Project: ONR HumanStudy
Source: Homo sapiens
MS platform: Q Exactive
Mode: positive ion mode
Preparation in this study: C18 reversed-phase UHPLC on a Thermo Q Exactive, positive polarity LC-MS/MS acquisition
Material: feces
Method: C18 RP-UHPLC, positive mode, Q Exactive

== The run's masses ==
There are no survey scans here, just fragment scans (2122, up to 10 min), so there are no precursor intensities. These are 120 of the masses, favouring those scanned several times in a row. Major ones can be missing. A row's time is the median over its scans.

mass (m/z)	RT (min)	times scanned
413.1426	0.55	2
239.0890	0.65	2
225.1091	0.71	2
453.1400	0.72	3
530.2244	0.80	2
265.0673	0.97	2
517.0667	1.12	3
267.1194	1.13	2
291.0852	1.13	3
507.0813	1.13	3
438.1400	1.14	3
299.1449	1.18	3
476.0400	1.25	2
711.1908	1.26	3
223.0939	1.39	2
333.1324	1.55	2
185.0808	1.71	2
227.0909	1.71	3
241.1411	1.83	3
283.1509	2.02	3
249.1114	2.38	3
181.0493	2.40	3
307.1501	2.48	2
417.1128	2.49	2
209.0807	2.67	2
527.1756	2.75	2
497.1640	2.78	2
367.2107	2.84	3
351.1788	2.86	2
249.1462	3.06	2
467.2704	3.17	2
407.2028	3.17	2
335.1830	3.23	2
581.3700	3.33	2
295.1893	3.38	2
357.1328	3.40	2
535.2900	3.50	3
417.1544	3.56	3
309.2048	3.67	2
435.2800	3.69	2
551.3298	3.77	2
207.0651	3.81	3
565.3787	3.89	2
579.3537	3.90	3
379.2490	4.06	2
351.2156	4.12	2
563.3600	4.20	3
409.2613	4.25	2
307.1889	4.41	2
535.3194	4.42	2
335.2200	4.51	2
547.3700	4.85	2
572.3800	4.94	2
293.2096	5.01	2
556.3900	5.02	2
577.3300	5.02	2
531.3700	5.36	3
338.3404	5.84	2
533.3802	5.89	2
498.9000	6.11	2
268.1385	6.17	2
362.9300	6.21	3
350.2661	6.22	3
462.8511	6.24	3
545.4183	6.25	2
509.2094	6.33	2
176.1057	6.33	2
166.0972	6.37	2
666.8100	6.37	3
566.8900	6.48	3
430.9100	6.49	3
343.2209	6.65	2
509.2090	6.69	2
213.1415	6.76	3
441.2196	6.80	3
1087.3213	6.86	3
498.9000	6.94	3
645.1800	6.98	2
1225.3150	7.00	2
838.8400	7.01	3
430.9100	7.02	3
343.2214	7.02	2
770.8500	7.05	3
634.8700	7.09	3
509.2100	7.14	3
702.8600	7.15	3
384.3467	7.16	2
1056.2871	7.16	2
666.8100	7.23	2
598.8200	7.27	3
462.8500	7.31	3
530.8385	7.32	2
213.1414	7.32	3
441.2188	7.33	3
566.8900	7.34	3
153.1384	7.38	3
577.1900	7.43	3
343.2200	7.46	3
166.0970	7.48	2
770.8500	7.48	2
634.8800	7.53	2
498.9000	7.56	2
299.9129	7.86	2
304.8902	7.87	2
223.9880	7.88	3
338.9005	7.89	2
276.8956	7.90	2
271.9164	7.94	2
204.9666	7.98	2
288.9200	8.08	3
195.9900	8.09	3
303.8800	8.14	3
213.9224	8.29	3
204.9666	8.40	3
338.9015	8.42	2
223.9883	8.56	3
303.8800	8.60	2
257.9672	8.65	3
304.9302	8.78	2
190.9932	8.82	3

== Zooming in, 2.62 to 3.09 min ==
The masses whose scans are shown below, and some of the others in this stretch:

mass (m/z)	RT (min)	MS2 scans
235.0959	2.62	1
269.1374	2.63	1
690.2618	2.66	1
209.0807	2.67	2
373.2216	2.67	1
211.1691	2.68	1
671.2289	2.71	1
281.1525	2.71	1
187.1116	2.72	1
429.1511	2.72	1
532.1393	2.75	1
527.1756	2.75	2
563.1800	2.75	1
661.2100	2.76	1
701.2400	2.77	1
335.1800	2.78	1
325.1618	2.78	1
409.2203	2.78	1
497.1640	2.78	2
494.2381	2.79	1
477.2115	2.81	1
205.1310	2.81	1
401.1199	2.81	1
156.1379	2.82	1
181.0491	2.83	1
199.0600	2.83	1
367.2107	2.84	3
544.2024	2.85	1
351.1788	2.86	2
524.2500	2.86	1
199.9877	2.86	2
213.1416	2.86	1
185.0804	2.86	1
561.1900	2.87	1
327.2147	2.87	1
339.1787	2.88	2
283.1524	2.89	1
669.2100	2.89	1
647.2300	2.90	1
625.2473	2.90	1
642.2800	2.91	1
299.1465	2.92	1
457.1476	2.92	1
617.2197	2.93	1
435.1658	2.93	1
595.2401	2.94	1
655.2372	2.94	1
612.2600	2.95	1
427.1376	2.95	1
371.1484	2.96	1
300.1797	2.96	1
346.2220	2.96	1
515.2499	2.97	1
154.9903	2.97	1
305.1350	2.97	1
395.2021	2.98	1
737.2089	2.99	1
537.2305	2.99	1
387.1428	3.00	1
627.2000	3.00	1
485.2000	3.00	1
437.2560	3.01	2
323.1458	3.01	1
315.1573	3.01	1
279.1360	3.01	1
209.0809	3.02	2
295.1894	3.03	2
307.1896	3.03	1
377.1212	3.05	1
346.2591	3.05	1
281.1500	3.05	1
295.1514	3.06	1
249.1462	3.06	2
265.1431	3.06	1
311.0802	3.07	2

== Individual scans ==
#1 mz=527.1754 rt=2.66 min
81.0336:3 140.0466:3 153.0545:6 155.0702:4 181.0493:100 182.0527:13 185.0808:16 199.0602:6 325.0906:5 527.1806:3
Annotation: Tentatively COc1cc(C(=O)OCC2OC(Oc3cc(OC)c(OC)c(OC)c3)C(O)C(O)C2O)cc(OC)c1O or a related isomer (C24H30O13, [M+H]+). Estimated probability 0.53.
Candidates for C24H30O13 [M+H]+, with the chance of each:
- COc1cc(C(=O)OCC2OC(Oc3cc(OC)c(OC)c(OC)c3)C(O)C(O)C2O)cc(OC)c1O 0.12
- COc1cc(OC)c(OC2OC(COC(=O)c3cc(OC)c(O)c(OC)c3)C(O)C(O)C2O)c(OC)c1 (in silico) 0.04
- not listed 0.84
Annotated peaks:
- m/z 153.0545 C8H9O3+
- m/z 155.0702 C8H11O3+
- m/z 181.0493 C9H9O4+
- m/z 185.0808 C9H13O4+
- m/z 199.0602 C9H11O5+
- m/z 325.0906 C15H17O8+
- m/z 527.1806 C24H31O13+ precursor

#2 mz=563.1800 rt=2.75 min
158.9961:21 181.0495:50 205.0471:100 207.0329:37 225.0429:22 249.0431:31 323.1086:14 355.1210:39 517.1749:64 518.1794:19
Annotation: Losses from the precursor: CH2O2 to 517.1749. No formula scored well. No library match.

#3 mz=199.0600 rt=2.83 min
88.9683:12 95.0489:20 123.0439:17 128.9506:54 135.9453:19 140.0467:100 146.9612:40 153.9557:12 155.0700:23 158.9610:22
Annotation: Likely formula C9H10O5 ([M+H]+, ion C9H11O5+). Estimated probability 0.96.
Annotated peaks:
- m/z 95.0489 C6H7O+
- m/z 123.0439 C7H7O2+
- m/z 155.0700 C8H11O3+

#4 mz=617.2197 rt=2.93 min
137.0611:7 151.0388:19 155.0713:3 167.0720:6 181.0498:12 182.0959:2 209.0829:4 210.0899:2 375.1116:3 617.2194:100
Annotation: Tentatively COc1cc(C(=O)OCC2OC(OC3CC4(C)COC(C)(C3)C4(O)C=CC(C)=CC(=O)O)C(O)C(O)C2O)ccc1O or a related isomer (C29H38O13, [M+Na]+). This ion alone may not settle the call. Estimated probability 0.51.
Annotated peaks:
- m/z 151.0388 C8H7O3+
- m/z 155.0713 C8H11O3+
- m/z 181.0498 C9H9O4+
- m/z 375.1116 C12H23O13+
- m/z 617.2194 C29H38NaO13+ precursor

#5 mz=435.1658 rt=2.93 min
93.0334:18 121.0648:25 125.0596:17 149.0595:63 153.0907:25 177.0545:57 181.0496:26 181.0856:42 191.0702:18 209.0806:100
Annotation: Likely formula C22H26O9 ([M+H]+, ion C22H27O9+). Estimated probability 0.78.
Annotated peaks:
- m/z 93.0334 C6H5O+
- m/z 121.0648 C8H9O+
- m/z 125.0596 C7H9O2+
- m/z 149.0595 C9H9O2+
- m/z 153.0907 C9H13O2+
- m/z 177.0545 C10H9O3+
- m/z 181.0496 C9H9O4+
- m/z 181.0856 C10H13O3+
- m/z 191.0702 C11H11O3+
- m/z 209.0806 C11H13O4+

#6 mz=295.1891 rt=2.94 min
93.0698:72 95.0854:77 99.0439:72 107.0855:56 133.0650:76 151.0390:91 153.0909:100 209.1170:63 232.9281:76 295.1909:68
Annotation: Likely formula C17H26O4 ([M+H]+, ion C17H27O4+). Estimated probability 0.83.
Annotated peaks:
- m/z 93.0698 C7H9+
- m/z 95.0854 C7H11+
- m/z 99.0439 C5H7O2+
- m/z 107.0855 C8H11+
- m/z 133.0650 C9H9O+
- m/z 151.0390 C8H7O3+
- m/z 153.0909 C9H13O2+
- m/z 209.1170 C12H17O3+
- m/z 295.1909 C17H27O4+ precursor

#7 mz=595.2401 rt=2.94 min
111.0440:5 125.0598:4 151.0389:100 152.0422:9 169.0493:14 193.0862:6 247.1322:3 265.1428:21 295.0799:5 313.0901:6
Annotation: Comes out with scan 4, and the two masses fit one molecule, C29H38O13, as [M+Na]+ there and [M+H]+ here. So this ion is probably C29H39O13+.
Annotated peaks:
- m/z 111.0440 C6H7O2+
- m/z 151.0389 C8H7O3+
- m/z 169.0493 C8H9O4+
- m/z 193.0862 C11H13O3+
- m/z 265.1428 C15H21O4+
- m/z 295.0799 C14H15O7+
- m/z 313.0901 C14H17O8+

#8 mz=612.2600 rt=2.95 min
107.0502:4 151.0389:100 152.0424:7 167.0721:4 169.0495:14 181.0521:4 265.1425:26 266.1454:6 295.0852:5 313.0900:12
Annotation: Elutes with scan 4, and the two masses fit one molecule, C29H38O13, as [M+Na]+ there and [M+NH4]+ here. That would make the ion C29H42NO13+.
Candidates for C29H38O13 [M+NH4]+, with the chance of each:
- COc1cc(C(=O)OCC2OC(OC3CC4(C)COC(C)(C3)C4(O)C=CC(C)=CC(=O)O)C(O)C(O)C2O)ccc1O 0.44
- not listed 0.56
Annotated peaks:
- m/z 107.0502 C7H7O+
- m/z 151.0389 C8H7O3+
- m/z 169.0495 C8H9O4+
- m/z 265.1425 C15H21O4+
- m/z 313.0900 C14H17O8+

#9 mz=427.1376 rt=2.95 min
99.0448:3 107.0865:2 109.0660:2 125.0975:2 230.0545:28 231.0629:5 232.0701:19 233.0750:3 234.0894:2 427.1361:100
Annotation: Likely formula C21H24O8 ([M+Na]+, ion C21H24NaO8+). Estimated probability 0.94.
Candidates for C21H24O8 [M+Na]+, with the chance of each:
- COC(=O)C=Cc1ccc(OC(CO)C(O)c2ccc(O)c(OC)c2)c(OC)c1 0.07
- armaosigenin, COc1cc(C(O)C(CO)Oc2c(OC)cc(C=CC=O)cc2OC)ccc1O 0.05
- not listed 0.88
Annotated peaks:
- m/z 99.0448 C5H7O2+
- m/z 107.0865 C8H11+
- m/z 109.0660 C7H9O+
- m/z 231.0629 C11H12NaO4+
- m/z 427.1361 C21H24NaO8+ precursor

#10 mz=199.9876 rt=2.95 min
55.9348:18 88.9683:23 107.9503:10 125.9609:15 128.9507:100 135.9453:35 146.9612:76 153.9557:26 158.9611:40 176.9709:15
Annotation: Likely inorganic or metal-containing ion. Estimated probability 0.80.

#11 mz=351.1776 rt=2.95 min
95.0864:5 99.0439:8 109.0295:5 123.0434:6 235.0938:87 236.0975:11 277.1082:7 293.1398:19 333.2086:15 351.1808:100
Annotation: Likely formula C17H28O6 ([M+Na]+, ion C17H28NaO6+). A better scan would help confirm this. Estimated probability 0.83.
Annotated peaks:
- m/z 95.0864 C7H11+
- m/z 99.0439 C5H7O2+
- m/z 109.0295 C6H5O2+
- m/z 123.0434 C7H7O2+
- m/z 235.0938 C11H16NaO4+
- m/z 351.1808 C17H28NaO6+ precursor

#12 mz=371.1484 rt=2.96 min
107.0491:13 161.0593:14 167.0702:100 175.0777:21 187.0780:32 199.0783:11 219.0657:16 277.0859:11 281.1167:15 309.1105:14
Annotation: Best ion formula, uncertain: C21H23O6+. A better scan would help confirm this. Estimated probability 0.86.
Candidates for C21H24O7 [M+H-H2O]+, with the chance of each:
- Simulanol, COc1cc(C2Oc3c(OC)cc(C=CCO)cc3C2CO)cc(OC)c1O 0.16
- not listed 0.84
Annotated peaks:
- m/z 107.0491 C7H7O+
- m/z 161.0593 C10H9O2+
- m/z 167.0702 C9H11O3+
- m/z 219.0657 C12H11O4+
- m/z 277.0859 C18H13O3+
- m/z 281.1167 C18H17O3+
- m/z 309.1105 C19H17O4+

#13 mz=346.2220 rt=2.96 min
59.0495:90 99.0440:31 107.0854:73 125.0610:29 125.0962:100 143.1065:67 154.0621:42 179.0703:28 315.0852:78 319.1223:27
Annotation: Best ion formula, uncertain: C17H32NO6+. Estimated probability 0.81.
Annotated peaks:
- m/z 59.0495 C3H7O+
- m/z 99.0440 C5H7O2+
- m/z 107.0854 C8H11+
- m/z 125.0962 C8H13O+
- m/z 143.1065 C8H15O2+
- m/z 179.0703 C10H11O3+

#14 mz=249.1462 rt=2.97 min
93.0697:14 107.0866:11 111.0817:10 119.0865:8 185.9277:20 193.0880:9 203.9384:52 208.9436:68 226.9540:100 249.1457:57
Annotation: Low-mass fragments fit 111.0817 C7H11O+, 107.0866 C8H11+, 93.0697 C7H9+. No formula scored well. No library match.

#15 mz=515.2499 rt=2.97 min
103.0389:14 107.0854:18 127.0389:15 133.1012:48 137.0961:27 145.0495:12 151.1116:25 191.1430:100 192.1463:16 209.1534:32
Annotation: Likely formula C25H38O11 ([M+H]+, ion C25H39O11+). Estimated probability 0.97.
Candidates for C25H38O11 [M+H]+, with the chance of each:
- CC1=CC(=O)CC(C)(C)C1C=CC(C)OC1OC(CO)C(O)C(OC(=O)CC(C)(O)CC(=O)O)C1O (in silico) 0.08
- CC1=CC(=O)CC(C)(C)C1C=CC(C)OC1OC(COC(=O)CC(C)(O)CC(=O)O)C(O)C(O)C1O (in silico) 0.07
- not listed 0.85
Annotated peaks:
- m/z 103.0389 C4H7O3+
- m/z 107.0854 C8H11+
- m/z 127.0389 C6H7O3+
- m/z 133.1012 C10H13+
- m/z 137.0961 C9H13O+
- m/z 145.0495 C6H9O4+
- m/z 151.1116 C10H15O+
- m/z 191.1430 C13H19O+
- m/z 209.1534 C13H21O2+

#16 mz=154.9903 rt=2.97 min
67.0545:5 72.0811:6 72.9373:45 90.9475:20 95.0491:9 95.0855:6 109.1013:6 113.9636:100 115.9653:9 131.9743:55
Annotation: Likely inorganic or metal-containing ion. Estimated probability 0.80.

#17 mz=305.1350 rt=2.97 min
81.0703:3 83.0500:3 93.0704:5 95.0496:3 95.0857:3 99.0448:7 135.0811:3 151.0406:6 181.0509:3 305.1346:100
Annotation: Best ion formula, uncertain: C15H22NaO5+. Estimated probability 0.89.
Annotated peaks:
- m/z 81.0703 C6H9+
- m/z 83.0500 C5H7O+
- m/z 93.0704 C7H9+
- m/z 95.0496 C6H7O+
- m/z 95.0857 C7H11+
- m/z 99.0448 C5H7O2+
- m/z 135.0811 C9H11O+
- m/z 305.1346 C15H22NaO5+ precursor

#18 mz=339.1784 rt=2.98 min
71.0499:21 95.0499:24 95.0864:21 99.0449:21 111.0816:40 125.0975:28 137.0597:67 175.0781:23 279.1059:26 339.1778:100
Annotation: Likely formula C18H26O6 ([M+H]+, ion C18H27O6+). A better scan would help confirm this. Estimated probability 0.72.
Annotated peaks:
- m/z 71.0499 C4H7O+
- m/z 95.0499 C6H7O+
- m/z 95.0864 C7H11+
- m/z 99.0449 C5H7O2+
- m/z 111.0816 C7H11O+
- m/z 137.0597 C8H9O2+
- m/z 339.1778 C18H27O6+ precursor

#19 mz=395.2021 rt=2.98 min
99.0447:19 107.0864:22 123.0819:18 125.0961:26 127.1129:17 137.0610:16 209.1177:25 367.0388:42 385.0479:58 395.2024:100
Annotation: Likely formula C19H32O7 ([M+Na]+, ion C19H32NaO7+). A better scan would help confirm this. Estimated probability 0.72.
Annotated peaks:
- m/z 99.0447 C5H7O2+
- m/z 107.0864 C8H11+
- m/z 125.0961 C8H13O+
- m/z 127.1129 C8H15O+
- m/z 209.1177 C12H17O3+
- m/z 395.2024 C19H32NaO7+ precursor

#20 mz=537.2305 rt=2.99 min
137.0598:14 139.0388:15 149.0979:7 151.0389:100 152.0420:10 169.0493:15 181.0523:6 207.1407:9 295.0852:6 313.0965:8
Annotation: Elutes with scan 15, and together they fit one molecule, C25H38O11, as [M+H]+ there and [M+Na]+ here. Without that clue: Likely formula C27H36O11 ([M+H]+, ion C27H37O11+). Estimated probability 0.71.
Annotated peaks:
- m/z 137.0598 C8H9O2+
- m/z 139.0388 C7H7O3+
- m/z 151.0389 C8H7O3+
- m/z 169.0493 C8H9O4+

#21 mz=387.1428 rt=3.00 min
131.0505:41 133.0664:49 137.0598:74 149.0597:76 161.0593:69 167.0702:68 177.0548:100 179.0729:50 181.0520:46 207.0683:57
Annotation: Ion formula C21H23O7+; adduct and structure open. Estimated probability 0.99.
Candidates for C21H24O8 [M+H-H2O]+, with the chance of each:
- COc1cc(C=CC=O)ccc1OC(CO)C(O)c1cc(OC)c(O)c(OC)c1 0.20
- Nitidanin, COc1cc(C2Oc3cc(C=CCO)cc(OC)c3OC2CO)cc(OC)c1O 0.15
- C=CC(O)c1cc(OC)c2c(c1)OC(c1cc(OC)c(O)c(OC)c1)C(CO)O2 0.04
- not listed 0.61
Annotated peaks:
- m/z 137.0598 C8H9O2+
- m/z 149.0597 C9H9O2+
- m/z 161.0593 C10H9O2+
- m/z 167.0702 C9H11O3+
- m/z 177.0548 C10H9O3+

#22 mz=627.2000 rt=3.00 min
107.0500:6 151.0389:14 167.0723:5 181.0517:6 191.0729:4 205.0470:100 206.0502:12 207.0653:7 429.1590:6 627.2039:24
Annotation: Best ion formula, uncertain: C30H36NaO13+. This ion alone may not settle the call. Estimated probability 0.67.
Annotated peaks:
- m/z 107.0500 C7H7O+
- m/z 151.0389 C8H7O3+
- m/z 205.0470 C9H10NaO4+
- m/z 207.0653 C11H11O4+
- m/z 627.2039 C30H36NaO13+ precursor

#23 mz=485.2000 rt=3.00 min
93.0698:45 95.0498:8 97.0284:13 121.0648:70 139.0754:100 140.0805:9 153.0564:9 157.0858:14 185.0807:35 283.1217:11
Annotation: Low-mass fragments fit 95.0498 C6H7O+, 93.0698 C7H9+. No formula scored well. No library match.

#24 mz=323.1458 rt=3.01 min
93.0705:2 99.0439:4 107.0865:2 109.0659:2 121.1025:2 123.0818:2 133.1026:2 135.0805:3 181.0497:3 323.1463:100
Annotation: Ion formula C15H24NaO6+; adduct and structure open. This ion alone may not settle the call. Estimated probability 0.96.
Annotated peaks:
- m/z 93.0705 C7H9+
- m/z 99.0439 C5H7O2+
- m/z 107.0865 C8H11+
- m/z 109.0659 C7H9O+
- m/z 135.0805 C9H11O+
- m/z 181.0497 C9H9O4+
- m/z 323.1463 C15H24NaO6+ precursor

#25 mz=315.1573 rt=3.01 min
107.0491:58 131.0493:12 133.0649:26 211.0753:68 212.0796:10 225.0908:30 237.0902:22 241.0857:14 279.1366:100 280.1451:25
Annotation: Likely formula C19H22O4 ([M+H]+, ion C19H23O4+). Estimated probability 0.86.
Candidates for C19H22O4 [M+H]+, with the chance of each:
- Oc1ccc2cc1Oc1ccc(cc1)CCC(O)CC(O)CC2 0.30
- Oc1ccc2cc1Oc1ccc(cc1)CCCCC(O)C(O)C2 (in silico) 0.05
- not listed 0.65
Annotated peaks:
- m/z 107.0491 C7H7O+
- m/z 131.0493 C9H7O+
- m/z 133.0649 C9H9O+
- m/z 211.0753 C14H11O2+
- m/z 225.0908 C15H13O2+
- m/z 237.0902 C16H13O2+
- m/z 241.0857 C15H13O3+
- m/z 279.1366 C19H19O2+

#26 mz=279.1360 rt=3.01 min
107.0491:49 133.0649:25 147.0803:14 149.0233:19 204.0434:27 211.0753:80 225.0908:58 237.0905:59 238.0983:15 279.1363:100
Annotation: Comes out with scan 25, and the two masses fit one molecule, C19H22O4, as [M+H]+ there and [M+H-2H2O]+ here. That would make the ion C19H19O2+.
Candidates for C19H18O2 [M+H]+, with the chance of each:
- Oc1ccc2cc1Oc1ccc(cc1)CCC=CC=CC2 0.38
- Oc1ccc2cc1-c1cc(ccc1O)CCC=CC=CC2 0.03
- not listed 0.59
Annotated peaks:
- m/z 107.0491 C7H7O+
- m/z 133.0649 C9H9O+
- m/z 147.0803 C10H11O+
- m/z 211.0753 C14H11O2+
- m/z 225.0908 C15H13O2+
- m/z 237.0905 C16H13O2+
- m/z 279.1363 C19H19O2+ precursor

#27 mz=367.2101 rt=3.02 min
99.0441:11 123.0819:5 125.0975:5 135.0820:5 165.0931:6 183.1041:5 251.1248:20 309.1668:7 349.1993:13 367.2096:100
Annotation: Likely magnesium adduct ion: MgC16H36O5Cl+. Estimated probability 0.67.

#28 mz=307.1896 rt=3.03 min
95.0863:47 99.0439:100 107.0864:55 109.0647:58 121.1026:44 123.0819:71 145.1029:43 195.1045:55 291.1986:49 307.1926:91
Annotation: Best ion formula, uncertain: C18H27O4+. May be an in-source fragment.

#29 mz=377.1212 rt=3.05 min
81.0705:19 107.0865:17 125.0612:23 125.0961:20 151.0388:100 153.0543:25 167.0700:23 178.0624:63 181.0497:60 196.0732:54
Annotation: Likely formula C19H20O8 ([M+H]+, ion C19H21O8+). Estimated probability 0.82.
Annotated peaks:
- m/z 81.0705 C6H9+
- m/z 107.0865 C8H11+
- m/z 125.0961 C8H13O+
- m/z 151.0388 C8H7O3+
- m/z 153.0543 C8H9O3+
- m/z 167.0700 C9H11O3+
- m/z 181.0497 C9H9O4+

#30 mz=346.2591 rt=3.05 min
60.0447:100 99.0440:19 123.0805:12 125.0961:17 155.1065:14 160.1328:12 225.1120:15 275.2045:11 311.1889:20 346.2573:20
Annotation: Best ion formula, uncertain: C18H36NO5+. A better scan would help confirm this. Estimated probability 0.73.
Annotated peaks:
- m/z 99.0440 C5H7O2+
- m/z 123.0805 C8H11O+
- m/z 125.0961 C8H13O+
- m/z 155.1065 C9H15O2+
- m/z 160.1328 C8H18NO2+
- m/z 346.2573 C18H36NO5+ precursor

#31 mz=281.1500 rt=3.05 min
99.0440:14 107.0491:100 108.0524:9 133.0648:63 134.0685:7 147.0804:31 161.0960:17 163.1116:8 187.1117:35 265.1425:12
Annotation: Formula candidates: C14H21N2O4+, score 0.19. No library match.

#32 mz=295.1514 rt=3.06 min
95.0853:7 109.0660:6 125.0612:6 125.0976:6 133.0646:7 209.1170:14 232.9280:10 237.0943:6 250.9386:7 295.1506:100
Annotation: Likely inorganic or metal-containing ion. A better scan would help confirm this. Estimated probability 0.74.

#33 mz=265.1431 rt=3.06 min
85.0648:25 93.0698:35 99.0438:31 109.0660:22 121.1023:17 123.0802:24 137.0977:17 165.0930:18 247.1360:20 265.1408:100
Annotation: Ion formula C15H21O4+; adduct and structure open. A better scan would help confirm this. Estimated probability 0.98.
Annotated peaks:
- m/z 85.0648 C5H9O+
- m/z 93.0698 C7H9+
- m/z 99.0438 C5H7O2+
- m/z 109.0660 C7H9O+
- m/z 121.1023 C9H13+
- m/z 123.0802 C8H11O+
- m/z 265.1408 C15H21O4+ precursor

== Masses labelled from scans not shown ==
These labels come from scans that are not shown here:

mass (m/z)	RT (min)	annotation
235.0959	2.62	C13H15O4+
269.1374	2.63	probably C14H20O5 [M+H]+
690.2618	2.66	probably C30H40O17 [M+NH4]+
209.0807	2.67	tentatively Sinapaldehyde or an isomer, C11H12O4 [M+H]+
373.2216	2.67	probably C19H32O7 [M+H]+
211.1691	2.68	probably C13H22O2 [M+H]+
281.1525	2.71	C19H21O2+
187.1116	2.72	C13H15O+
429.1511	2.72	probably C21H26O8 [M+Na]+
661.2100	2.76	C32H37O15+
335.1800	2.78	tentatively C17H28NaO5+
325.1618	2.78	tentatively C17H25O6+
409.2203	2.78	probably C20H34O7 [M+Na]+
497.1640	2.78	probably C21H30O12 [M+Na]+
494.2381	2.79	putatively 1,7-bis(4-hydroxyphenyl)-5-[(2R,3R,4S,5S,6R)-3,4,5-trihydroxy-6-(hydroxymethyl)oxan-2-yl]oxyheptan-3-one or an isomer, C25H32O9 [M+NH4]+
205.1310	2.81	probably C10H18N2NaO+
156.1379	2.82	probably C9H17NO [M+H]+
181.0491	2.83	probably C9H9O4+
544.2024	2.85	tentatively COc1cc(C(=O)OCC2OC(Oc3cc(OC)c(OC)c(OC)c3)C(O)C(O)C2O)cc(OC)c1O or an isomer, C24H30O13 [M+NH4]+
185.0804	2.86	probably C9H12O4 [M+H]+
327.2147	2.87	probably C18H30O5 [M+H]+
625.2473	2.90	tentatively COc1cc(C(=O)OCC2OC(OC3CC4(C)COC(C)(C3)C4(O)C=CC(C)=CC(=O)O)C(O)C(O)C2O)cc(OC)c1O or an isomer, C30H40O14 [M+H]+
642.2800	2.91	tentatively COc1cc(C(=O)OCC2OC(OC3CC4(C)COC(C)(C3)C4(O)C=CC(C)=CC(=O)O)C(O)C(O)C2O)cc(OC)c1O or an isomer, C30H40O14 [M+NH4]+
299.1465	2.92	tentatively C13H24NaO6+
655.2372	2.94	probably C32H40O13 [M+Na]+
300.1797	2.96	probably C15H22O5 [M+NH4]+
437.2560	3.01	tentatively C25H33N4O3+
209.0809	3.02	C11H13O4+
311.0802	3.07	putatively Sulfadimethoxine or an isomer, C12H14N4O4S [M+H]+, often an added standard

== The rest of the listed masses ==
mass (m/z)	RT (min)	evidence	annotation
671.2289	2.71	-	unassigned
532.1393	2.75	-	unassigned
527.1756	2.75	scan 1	tentatively COc1cc(C(=O)OCC2OC(Oc3cc(OC)c(OC)c(OC)c3)C(O)C(O)C2O)cc(OC)c1O or an isomer, C24H30O13 [M+H]+
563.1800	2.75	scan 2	unassigned
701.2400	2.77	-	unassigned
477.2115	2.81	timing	probably [M+H]+ of the molecule that gives 494.2381 (C25H32O9)
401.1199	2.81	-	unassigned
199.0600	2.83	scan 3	probably C9H10O5 [M+H]+
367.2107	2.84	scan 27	probably a magnesium adduct ion
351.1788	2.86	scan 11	probably C17H28O6 [M+Na]+
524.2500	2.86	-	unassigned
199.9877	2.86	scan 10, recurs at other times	probably an inorganic or metal-containing ion (perhaps background, or a peak's tail)
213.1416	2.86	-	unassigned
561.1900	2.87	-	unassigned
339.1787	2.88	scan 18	probably C18H26O6 [M+H]+
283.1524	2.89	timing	probably [M+H]+ of the molecule that gives 300.1797 (C15H22O5)
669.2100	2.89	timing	probably [M+2Na-H]+ of the molecule that gives 625.2473 (C30H40O14)
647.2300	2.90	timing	probably [M+Na]+ of the molecule that gives 625.2473 (C30H40O14)
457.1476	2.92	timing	probably [M+Na]+ of the molecule that gives 435.1658 (C22H26O9)
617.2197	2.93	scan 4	tentatively COc1cc(C(=O)OCC2OC(OC3CC4(C)COC(C)(C3)C4(O)C=CC(C)=CC(=O)O)C(O)C(O)C2O)ccc1O or an isomer, C29H38O13 [M+Na]+
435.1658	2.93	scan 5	probably C22H26O9 [M+H]+
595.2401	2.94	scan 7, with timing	probably [M+H]+ of the molecule that gives 617.2197 (C29H38O13)
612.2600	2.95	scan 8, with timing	probably [M+NH4]+ of the molecule that gives 617.2197 (C29H38O13)
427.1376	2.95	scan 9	probably C21H24O8 [M+Na]+
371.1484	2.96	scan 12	tentatively C21H23O6+
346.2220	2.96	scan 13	tentatively C17H32NO6+
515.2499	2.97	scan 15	probably C25H38O11 [M+H]+
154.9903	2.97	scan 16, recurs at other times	probably an inorganic or metal-containing ion (perhaps background, or a peak's tail)
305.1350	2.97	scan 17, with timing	probably [M+Na]+ of the molecule that gives 300.1797 (C15H22O5)
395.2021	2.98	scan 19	probably C19H32O7 [M+Na]+
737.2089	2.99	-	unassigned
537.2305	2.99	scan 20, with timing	probably C27H36O11 [M+H]+, though it may just be [M+Na]+ of the molecule that gives 515.2499 (C25H38O11)
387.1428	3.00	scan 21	C21H23O7+
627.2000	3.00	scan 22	tentatively C30H36NaO13+
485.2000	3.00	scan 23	unassigned
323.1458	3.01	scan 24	probably C15H24NaO6+
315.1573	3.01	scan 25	probably C19H22O4 [M+H]+
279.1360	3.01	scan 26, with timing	probably [M+H-2H2O]+ of the molecule that gives 315.1573 (C19H22O4)
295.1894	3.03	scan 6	probably C17H26O4 [M+H]+
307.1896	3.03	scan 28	tentatively C18H27O4+
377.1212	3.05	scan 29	probably C19H20O8 [M+H]+
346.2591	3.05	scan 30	tentatively C18H36NO5+
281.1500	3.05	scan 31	unassigned
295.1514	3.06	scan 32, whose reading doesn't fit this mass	unassigned
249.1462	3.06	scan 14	unassigned
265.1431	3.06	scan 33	probably C15H21O4+

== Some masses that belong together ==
- At 2.79 min, 2 masses probably come from one molecule, putatively 1,7-bis(4-hydroxyphenyl)-5-[(2R,3R,4S,5S,6R)-3,4,5-trihydroxy-6-(hydroxymethyl)oxan-2-yl]oxyheptan-3-one or an isomer (C25H32O9): 494.2381 [M+NH4]+ and 477.2115 [M+H]+.
- At 2.90 min, 3 masses probably come from one molecule, tentatively COc1cc(C(=O)OCC2OC(OC3CC4(C)COC(C)(C3)C4(O)C=CC(C)=CC(=O)O)C(O)C(O)C2O)cc(OC)c1O or an isomer (C30H40O14): 625.2473 [M+H]+, 647.2300 [M+Na]+ and 669.2100 [M+2Na-H]+.
- At 2.93 min, 3 masses probably come from one molecule, tentatively COc1cc(C(=O)OCC2OC(OC3CC4(C)COC(C)(C3)C4(O)C=CC(C)=CC(=O)O)C(O)C(O)C2O)ccc1O or an isomer (C29H38O13): 617.2197 [M+Na]+, 595.2401 [M+H]+ and 612.2600 [M+NH4]+.
- At 2.93 min, 2 masses probably come from one molecule, C22H26O9: 435.1658 [M+H]+ and 457.1476 [M+Na]+.
- At 2.96 min, 3 masses probably come from one molecule, C15H22O5: 300.1797 [M+NH4]+, 283.1524 [M+H]+ and 305.1350 [M+Na]+.
- At 3.01 min, 2 masses probably come from one molecule, C19H22O4: 315.1573 [M+H]+ and 279.1360 [M+H-2H2O]+.